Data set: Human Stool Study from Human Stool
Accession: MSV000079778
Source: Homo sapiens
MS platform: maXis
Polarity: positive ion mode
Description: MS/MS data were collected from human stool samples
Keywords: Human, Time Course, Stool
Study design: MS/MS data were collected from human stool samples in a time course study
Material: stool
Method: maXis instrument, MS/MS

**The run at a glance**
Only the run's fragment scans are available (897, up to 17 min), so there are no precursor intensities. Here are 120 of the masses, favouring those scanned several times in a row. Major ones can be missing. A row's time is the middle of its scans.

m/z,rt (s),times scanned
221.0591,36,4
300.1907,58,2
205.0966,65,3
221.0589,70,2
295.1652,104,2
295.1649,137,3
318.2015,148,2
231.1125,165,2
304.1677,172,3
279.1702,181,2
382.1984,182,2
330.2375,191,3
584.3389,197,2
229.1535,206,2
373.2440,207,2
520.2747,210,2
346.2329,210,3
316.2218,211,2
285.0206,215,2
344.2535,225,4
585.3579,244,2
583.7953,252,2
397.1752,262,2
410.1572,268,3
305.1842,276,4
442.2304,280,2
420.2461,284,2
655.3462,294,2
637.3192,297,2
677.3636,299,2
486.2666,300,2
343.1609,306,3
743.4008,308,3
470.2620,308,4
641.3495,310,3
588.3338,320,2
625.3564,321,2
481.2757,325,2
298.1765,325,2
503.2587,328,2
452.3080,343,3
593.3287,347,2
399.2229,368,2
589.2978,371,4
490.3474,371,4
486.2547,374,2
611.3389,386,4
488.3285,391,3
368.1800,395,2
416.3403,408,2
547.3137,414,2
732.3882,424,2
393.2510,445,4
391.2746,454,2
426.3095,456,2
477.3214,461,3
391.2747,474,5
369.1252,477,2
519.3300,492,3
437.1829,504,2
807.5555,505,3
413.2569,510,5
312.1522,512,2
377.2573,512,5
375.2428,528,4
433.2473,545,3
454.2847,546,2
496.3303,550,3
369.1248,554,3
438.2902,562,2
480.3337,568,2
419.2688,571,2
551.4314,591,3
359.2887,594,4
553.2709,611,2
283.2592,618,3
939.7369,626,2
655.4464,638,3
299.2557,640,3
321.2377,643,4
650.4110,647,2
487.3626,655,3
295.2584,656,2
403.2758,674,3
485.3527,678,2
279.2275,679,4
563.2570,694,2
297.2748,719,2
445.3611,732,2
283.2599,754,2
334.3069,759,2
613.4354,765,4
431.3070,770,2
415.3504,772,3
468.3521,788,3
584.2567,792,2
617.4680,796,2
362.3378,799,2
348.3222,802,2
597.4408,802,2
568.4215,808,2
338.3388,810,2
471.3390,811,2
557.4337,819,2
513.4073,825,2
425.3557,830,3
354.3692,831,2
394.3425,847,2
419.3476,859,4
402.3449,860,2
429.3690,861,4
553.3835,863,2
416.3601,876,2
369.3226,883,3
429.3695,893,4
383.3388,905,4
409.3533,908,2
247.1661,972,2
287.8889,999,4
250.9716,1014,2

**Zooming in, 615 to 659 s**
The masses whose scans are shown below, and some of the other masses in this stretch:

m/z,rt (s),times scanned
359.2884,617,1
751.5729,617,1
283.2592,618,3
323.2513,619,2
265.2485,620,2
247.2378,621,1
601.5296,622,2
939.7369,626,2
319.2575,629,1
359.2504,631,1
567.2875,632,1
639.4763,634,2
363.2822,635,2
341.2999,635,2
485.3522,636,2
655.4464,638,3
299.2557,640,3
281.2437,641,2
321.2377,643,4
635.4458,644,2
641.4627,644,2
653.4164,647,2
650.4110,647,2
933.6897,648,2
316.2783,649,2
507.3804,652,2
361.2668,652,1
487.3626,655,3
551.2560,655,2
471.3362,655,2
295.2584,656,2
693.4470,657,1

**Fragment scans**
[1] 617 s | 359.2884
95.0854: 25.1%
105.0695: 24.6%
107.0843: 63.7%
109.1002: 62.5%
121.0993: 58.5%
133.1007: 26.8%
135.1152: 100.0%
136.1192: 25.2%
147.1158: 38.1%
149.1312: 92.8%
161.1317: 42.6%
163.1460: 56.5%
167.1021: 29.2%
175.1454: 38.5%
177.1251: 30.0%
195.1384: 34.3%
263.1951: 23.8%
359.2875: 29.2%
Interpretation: Formula candidates: C19H39N2O4+ 0.34.

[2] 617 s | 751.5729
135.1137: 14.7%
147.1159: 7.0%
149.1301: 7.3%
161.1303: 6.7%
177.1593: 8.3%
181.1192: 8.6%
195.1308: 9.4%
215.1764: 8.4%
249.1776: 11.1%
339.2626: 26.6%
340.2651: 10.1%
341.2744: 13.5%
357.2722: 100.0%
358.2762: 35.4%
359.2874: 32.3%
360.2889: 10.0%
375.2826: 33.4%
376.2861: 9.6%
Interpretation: Formula candidates: C41H81N2NaO6P+ 0.08.

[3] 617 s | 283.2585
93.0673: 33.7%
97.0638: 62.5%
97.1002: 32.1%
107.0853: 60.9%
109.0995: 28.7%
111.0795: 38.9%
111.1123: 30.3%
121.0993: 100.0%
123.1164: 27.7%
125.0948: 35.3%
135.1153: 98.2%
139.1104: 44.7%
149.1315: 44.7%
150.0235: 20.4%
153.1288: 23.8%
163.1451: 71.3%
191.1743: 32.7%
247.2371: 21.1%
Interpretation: Mass differences fit 2 H2O to 247.2371.

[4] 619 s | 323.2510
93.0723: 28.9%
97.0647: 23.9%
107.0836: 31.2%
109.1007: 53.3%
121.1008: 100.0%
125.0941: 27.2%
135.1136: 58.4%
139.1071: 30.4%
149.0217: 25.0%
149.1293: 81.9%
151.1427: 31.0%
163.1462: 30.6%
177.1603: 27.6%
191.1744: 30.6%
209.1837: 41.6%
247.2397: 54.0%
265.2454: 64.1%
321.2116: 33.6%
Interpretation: No annotation.

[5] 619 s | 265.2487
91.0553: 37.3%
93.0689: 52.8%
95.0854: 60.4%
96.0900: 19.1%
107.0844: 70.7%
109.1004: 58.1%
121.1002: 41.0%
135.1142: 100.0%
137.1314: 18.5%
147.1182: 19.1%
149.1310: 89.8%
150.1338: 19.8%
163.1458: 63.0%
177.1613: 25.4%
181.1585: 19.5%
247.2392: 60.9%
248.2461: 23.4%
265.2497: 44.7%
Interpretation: Best ion formula, uncertain: C16H34NaO+. This ion alone may not settle the call.

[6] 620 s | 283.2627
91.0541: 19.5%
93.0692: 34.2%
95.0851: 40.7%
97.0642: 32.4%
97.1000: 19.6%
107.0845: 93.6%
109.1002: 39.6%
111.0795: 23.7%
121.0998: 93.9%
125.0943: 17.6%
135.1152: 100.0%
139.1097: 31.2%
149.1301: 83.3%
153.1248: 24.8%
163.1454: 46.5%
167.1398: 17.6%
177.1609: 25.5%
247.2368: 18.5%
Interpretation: Ion C18H35O2+, likely [M+H]+ of C18H34O2; structure open.
Annotated peaks:
m/z 135.1152 C10H15+
m/z 125.0943 C8H13O+
m/z 121.0998 C9H13+
m/z 111.0795 C7H11O+
m/z 109.1002 C8H13+
m/z 107.0845 C8H11+
m/z 97.1000 C7H13+
m/z 97.0642 C6H9O+
m/z 95.0851 C7H11+
m/z 93.0692 C7H9+
m/z 91.0541 C7H7+

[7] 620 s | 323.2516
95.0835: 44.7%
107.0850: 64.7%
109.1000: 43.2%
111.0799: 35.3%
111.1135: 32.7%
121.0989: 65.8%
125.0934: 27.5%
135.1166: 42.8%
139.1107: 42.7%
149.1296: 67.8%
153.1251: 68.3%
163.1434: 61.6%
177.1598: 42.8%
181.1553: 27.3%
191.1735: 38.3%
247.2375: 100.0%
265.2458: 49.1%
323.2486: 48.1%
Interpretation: Best ion formula, uncertain: C18H36NaO3+. This scan alone may not settle the call.
Possible structures for C18H36O3 [M+Na]+ (probability):
18-hydroxyoctadecanoic acid, O=C(O)CCCCCCCCCCCCCCCCCO (13%)
10(S)-Hydroxyoctadecanoic acid, CCCCCCCCC(O)CCCCCCCCC(=O)O (6%)
none of these (81%)
Annotated peaks:
m/z 181.1553 C10H22NaO+
m/z 153.1251 C8H18NaO+
m/z 135.1166 C10H15+
m/z 125.0934 C6H14NaO+

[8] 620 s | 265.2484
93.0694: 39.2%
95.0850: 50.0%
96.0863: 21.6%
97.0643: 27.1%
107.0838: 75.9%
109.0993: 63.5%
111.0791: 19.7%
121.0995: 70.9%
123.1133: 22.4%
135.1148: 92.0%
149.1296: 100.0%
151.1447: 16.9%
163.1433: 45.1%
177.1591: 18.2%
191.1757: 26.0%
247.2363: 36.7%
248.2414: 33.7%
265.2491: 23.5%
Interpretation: Appears at about the same time as scan 6, and together they fit one molecule, C18H34O2, as [M+H]+ there and [M+H-H2O]+ here. From this scan alone: Best ion formula, uncertain: C16H34NaO+. This ion alone may not settle the call.

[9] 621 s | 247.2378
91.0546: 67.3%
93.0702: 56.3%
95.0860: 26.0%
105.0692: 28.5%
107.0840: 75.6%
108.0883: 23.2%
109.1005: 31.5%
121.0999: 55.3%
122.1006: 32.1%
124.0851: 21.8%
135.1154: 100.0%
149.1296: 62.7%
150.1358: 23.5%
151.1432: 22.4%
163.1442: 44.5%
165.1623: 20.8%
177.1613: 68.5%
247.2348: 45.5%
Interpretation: Appears at about the same time as scan 6, and together they fit one molecule, C18H34O2, as [M+H]+ there and [M+H-2H2O]+ here. Going by this scan only: Best ion formula, uncertain: C16H32Na+. This scan alone may not settle the call.

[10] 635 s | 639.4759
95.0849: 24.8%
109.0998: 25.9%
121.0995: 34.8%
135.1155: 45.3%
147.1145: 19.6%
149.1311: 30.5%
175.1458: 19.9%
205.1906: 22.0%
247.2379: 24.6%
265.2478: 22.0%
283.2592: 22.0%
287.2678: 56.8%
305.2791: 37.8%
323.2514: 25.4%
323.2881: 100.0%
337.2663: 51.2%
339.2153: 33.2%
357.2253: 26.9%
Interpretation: Unknown.

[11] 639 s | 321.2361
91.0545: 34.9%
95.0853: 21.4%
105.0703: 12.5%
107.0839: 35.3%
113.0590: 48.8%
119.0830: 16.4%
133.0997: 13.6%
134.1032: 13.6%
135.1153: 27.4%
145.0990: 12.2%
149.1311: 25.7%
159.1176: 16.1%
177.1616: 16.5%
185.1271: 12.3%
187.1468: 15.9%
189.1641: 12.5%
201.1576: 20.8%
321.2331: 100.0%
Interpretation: Formula candidates: C15H33N2O5+ 0.10.

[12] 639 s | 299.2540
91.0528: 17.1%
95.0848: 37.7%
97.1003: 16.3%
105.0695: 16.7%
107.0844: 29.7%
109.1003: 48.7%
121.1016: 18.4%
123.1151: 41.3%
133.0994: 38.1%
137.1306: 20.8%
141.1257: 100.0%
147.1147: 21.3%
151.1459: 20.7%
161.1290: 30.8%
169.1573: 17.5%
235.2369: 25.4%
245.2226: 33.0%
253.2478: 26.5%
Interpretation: [M+H]+ of C18H34O3; best candidate, uncertain: 10-Oxooctadecanoic acid, CCCCCCCCC(=O)CCCCCCCCC(=O)O. This scan alone may not settle the call.
Possible structures for C18H34O3 [M+H]+ (probability):
10-Oxooctadecanoic acid, CCCCCCCCC(=O)CCCCCCCCC(=O)O (57%)
FA 18:1+1O, CCCCCCCCC1OC1CCCCCCCC(=O)O (3%)
none of these (40%)
Annotated peaks:
m/z 169.1573 C11H21O+
m/z 141.1257 C9H17O+
m/z 137.1306 C10H17+
m/z 133.0994 C10H13+
m/z 123.1151 C9H15+
m/z 121.1016 C9H13+
m/z 109.1003 C8H13+
m/z 107.0844 C8H11+
m/z 105.0695 C8H9+
m/z 97.1003 C7H13+
m/z 95.0848 C7H11+
m/z 91.0528 C7H7+

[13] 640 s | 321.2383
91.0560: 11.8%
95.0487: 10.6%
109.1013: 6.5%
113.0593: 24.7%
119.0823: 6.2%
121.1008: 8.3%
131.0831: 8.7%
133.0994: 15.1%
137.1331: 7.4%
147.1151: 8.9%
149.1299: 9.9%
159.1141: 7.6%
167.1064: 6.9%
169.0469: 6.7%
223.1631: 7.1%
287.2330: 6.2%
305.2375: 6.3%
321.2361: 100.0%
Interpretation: Appears at about the same time as scan 12, and together they fit one molecule, C18H34O3, as [M+H]+ there and [M+Na]+ here. Going by this scan only: Fragments with one fitting formula: 137.1331 C10H17+. Formula candidates: C15H33N2O5+ 0.23.

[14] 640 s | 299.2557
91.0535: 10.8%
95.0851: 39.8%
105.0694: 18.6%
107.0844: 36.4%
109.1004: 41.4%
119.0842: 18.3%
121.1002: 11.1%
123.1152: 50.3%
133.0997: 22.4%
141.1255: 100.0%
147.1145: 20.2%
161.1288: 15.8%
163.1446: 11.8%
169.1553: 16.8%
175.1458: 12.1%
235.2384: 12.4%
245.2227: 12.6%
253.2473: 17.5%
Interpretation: [M+H]+ of C18H34O3; best candidate, uncertain: 10-Oxooctadecanoic acid, CCCCCCCCC(=O)CCCCCCCCC(=O)O. Likely class: Fatty Acyls.
Possible structures for C18H34O3 [M+H]+ (probability):
10-Oxooctadecanoic acid, CCCCCCCCC(=O)CCCCCCCCC(=O)O (62%)
none of these (38%)
Annotated peaks:
m/z 141.1255 C9H17O+
m/z 133.0997 C10H13+
m/z 123.1152 C9H15+
m/z 121.1002 C9H13+
m/z 119.0842 C9H11+
m/z 109.1004 C8H13+
m/z 107.0844 C8H11+
m/z 105.0694 C8H9+
m/z 95.0851 C7H11+
m/z 91.0535 C7H7+

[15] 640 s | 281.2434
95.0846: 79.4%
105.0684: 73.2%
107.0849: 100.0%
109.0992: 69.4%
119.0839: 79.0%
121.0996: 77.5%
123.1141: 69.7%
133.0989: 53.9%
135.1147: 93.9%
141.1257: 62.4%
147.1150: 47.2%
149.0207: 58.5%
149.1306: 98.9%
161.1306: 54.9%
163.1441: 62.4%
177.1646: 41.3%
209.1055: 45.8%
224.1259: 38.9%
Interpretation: Comes out with scan 12, and together they fit one molecule, C18H34O3, as [M+H]+ there and [M+H-H2O]+ here. Without that clue: The ion at 141.1257 would be the monomer if this is a proton-bound dimer.

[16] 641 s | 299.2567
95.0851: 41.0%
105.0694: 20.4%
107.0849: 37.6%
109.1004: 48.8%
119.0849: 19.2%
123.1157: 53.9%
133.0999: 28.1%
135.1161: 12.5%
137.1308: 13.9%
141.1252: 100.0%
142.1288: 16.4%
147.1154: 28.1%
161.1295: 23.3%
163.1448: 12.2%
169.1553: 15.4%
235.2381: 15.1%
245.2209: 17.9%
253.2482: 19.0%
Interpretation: Best ion formula, uncertain: C18H35O3+. Likely class: Fatty Acyls.
Annotated peaks:
m/z 147.1154 C11H15+
m/z 137.1308 C10H17+
m/z 135.1161 C10H15+
m/z 133.0999 C10H13+
m/z 123.1157 C9H15+
m/z 119.0849 C9H11+
m/z 109.1004 C8H13+
m/z 107.0849 C8H11+
m/z 105.0694 C8H9+
m/z 95.0851 C7H11+

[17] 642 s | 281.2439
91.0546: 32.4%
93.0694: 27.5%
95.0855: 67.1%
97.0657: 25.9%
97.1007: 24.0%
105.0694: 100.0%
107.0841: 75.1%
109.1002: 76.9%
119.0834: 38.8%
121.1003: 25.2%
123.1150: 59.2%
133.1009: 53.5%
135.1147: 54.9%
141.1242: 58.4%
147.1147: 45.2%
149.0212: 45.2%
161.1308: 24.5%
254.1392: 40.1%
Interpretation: Appears at about the same time as scan 12, and the two masses fit one molecule, C18H34O3, as [M+H]+ there and [M+H-H2O]+ here. That would make the ion C18H33O2+.
Annotated peaks:
m/z 133.1009 C10H13+
m/z 123.1150 C9H15+
m/z 121.1003 C9H13+
m/z 109.1002 C8H13+
m/z 107.0841 C8H11+
m/z 105.0694 C8H9+
m/z 97.1007 C7H13+
m/z 97.0657 C6H9O+
m/z 95.0855 C7H11+
m/z 93.0694 C7H9+
m/z 91.0546 C7H7+

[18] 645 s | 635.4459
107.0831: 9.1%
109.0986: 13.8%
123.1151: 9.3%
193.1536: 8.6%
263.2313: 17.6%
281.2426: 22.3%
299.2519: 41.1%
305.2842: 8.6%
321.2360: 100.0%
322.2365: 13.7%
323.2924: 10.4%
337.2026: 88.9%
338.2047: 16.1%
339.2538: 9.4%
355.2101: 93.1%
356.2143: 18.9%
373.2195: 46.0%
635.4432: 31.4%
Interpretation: Not annotated.

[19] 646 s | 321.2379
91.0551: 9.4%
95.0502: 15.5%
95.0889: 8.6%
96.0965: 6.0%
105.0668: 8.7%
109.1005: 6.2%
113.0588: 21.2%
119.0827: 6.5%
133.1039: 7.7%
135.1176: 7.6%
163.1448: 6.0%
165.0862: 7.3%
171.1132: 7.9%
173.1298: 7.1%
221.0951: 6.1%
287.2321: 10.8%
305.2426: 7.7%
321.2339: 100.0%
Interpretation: Appears at about the same time as scan 12, and together they fit one molecule, C18H34O3, as [M+H]+ there and [M+Na]+ here. Going by this scan only: Fragments with one fitting formula: 135.1176 C10H15+. Formula candidates: C15H33N2O5+ 0.20.

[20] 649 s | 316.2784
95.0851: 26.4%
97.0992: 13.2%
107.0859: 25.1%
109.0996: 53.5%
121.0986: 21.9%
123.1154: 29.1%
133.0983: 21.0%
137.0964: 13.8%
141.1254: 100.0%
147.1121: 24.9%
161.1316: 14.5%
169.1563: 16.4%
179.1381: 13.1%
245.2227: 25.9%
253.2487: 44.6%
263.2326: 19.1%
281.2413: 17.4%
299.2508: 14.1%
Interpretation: Mass differences fit NH3 to 299.2508, H2O + NH3 to 281.2413. Formula candidates: C17H38N3S+ 0.34.

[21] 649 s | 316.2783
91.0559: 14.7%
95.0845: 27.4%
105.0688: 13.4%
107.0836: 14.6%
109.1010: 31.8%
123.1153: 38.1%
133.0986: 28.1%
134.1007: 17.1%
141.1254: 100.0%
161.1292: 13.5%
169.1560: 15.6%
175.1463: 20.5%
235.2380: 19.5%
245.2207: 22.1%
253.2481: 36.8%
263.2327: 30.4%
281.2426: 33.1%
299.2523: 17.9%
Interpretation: Mass differences fit NH3 to 299.2523, H2O + NH3 to 281.2426.

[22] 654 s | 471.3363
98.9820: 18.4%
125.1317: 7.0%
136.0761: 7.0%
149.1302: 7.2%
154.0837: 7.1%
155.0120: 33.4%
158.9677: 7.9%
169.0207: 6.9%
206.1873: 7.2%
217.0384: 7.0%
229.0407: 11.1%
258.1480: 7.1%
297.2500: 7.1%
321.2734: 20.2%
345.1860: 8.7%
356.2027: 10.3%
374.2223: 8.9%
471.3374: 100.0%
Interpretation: Fragments with one fitting formula: 125.1317 C9H17+.

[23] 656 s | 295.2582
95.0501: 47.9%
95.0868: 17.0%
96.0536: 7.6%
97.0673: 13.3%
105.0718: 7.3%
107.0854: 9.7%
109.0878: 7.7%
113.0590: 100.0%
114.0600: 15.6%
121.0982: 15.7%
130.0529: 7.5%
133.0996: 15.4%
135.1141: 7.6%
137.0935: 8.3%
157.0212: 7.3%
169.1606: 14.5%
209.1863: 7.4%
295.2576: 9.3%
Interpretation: Fragments with one fitting formula: 95.0868 C7H11+.

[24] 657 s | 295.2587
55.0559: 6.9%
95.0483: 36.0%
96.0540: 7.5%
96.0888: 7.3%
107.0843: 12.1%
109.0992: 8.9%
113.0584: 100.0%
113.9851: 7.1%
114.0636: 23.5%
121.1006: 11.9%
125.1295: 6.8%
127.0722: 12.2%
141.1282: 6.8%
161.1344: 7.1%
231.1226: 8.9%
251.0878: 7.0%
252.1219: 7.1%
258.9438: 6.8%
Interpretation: Fragments with one fitting formula: 55.0559 C4H7+.

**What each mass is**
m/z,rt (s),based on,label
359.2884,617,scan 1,not assigned
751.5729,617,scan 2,not assigned
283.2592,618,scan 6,probably C18H34O2 [M+H]+
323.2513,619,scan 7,tentatively C18H36NaO3+
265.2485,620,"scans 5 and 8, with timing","tentatively C16H34NaO+, though it may just be [M+H-H2O]+ of the molecule that gives 283.2592 (C18H34O2)"
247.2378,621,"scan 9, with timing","tentatively C16H32Na+, though it may just be [M+H-2H2O]+ of the molecule that gives 283.2592 (C18H34O2)"
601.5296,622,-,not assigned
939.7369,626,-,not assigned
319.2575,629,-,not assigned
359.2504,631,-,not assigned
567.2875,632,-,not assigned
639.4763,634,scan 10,not assigned
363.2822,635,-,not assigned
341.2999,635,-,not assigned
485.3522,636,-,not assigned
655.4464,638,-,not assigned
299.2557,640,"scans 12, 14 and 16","tentatively 10-Oxooctadecanoic acid, C18H34O3 [M+H]+"
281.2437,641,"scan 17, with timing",probably [M+H-H2O]+ of the molecule that gives 299.2557 (tentatively 10-Oxooctadecanoic acid)
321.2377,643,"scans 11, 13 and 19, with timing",probably [M+Na]+ of the molecule that gives 299.2557 (tentatively 10-Oxooctadecanoic acid)
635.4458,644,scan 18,not assigned
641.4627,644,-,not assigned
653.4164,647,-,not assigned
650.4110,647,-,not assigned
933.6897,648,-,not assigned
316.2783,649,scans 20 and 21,not assigned
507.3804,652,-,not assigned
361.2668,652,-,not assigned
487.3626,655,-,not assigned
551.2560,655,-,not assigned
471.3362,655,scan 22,not assigned
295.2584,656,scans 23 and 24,not assigned
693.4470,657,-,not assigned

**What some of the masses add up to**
- At 640 s, 3 masses probably come from one molecule, tentatively 10-Oxooctadecanoic acid (C18H34O3): 299.2557 [M+H]+, 321.2377 [M+Na]+ and 281.2437 [M+H-H2O]+.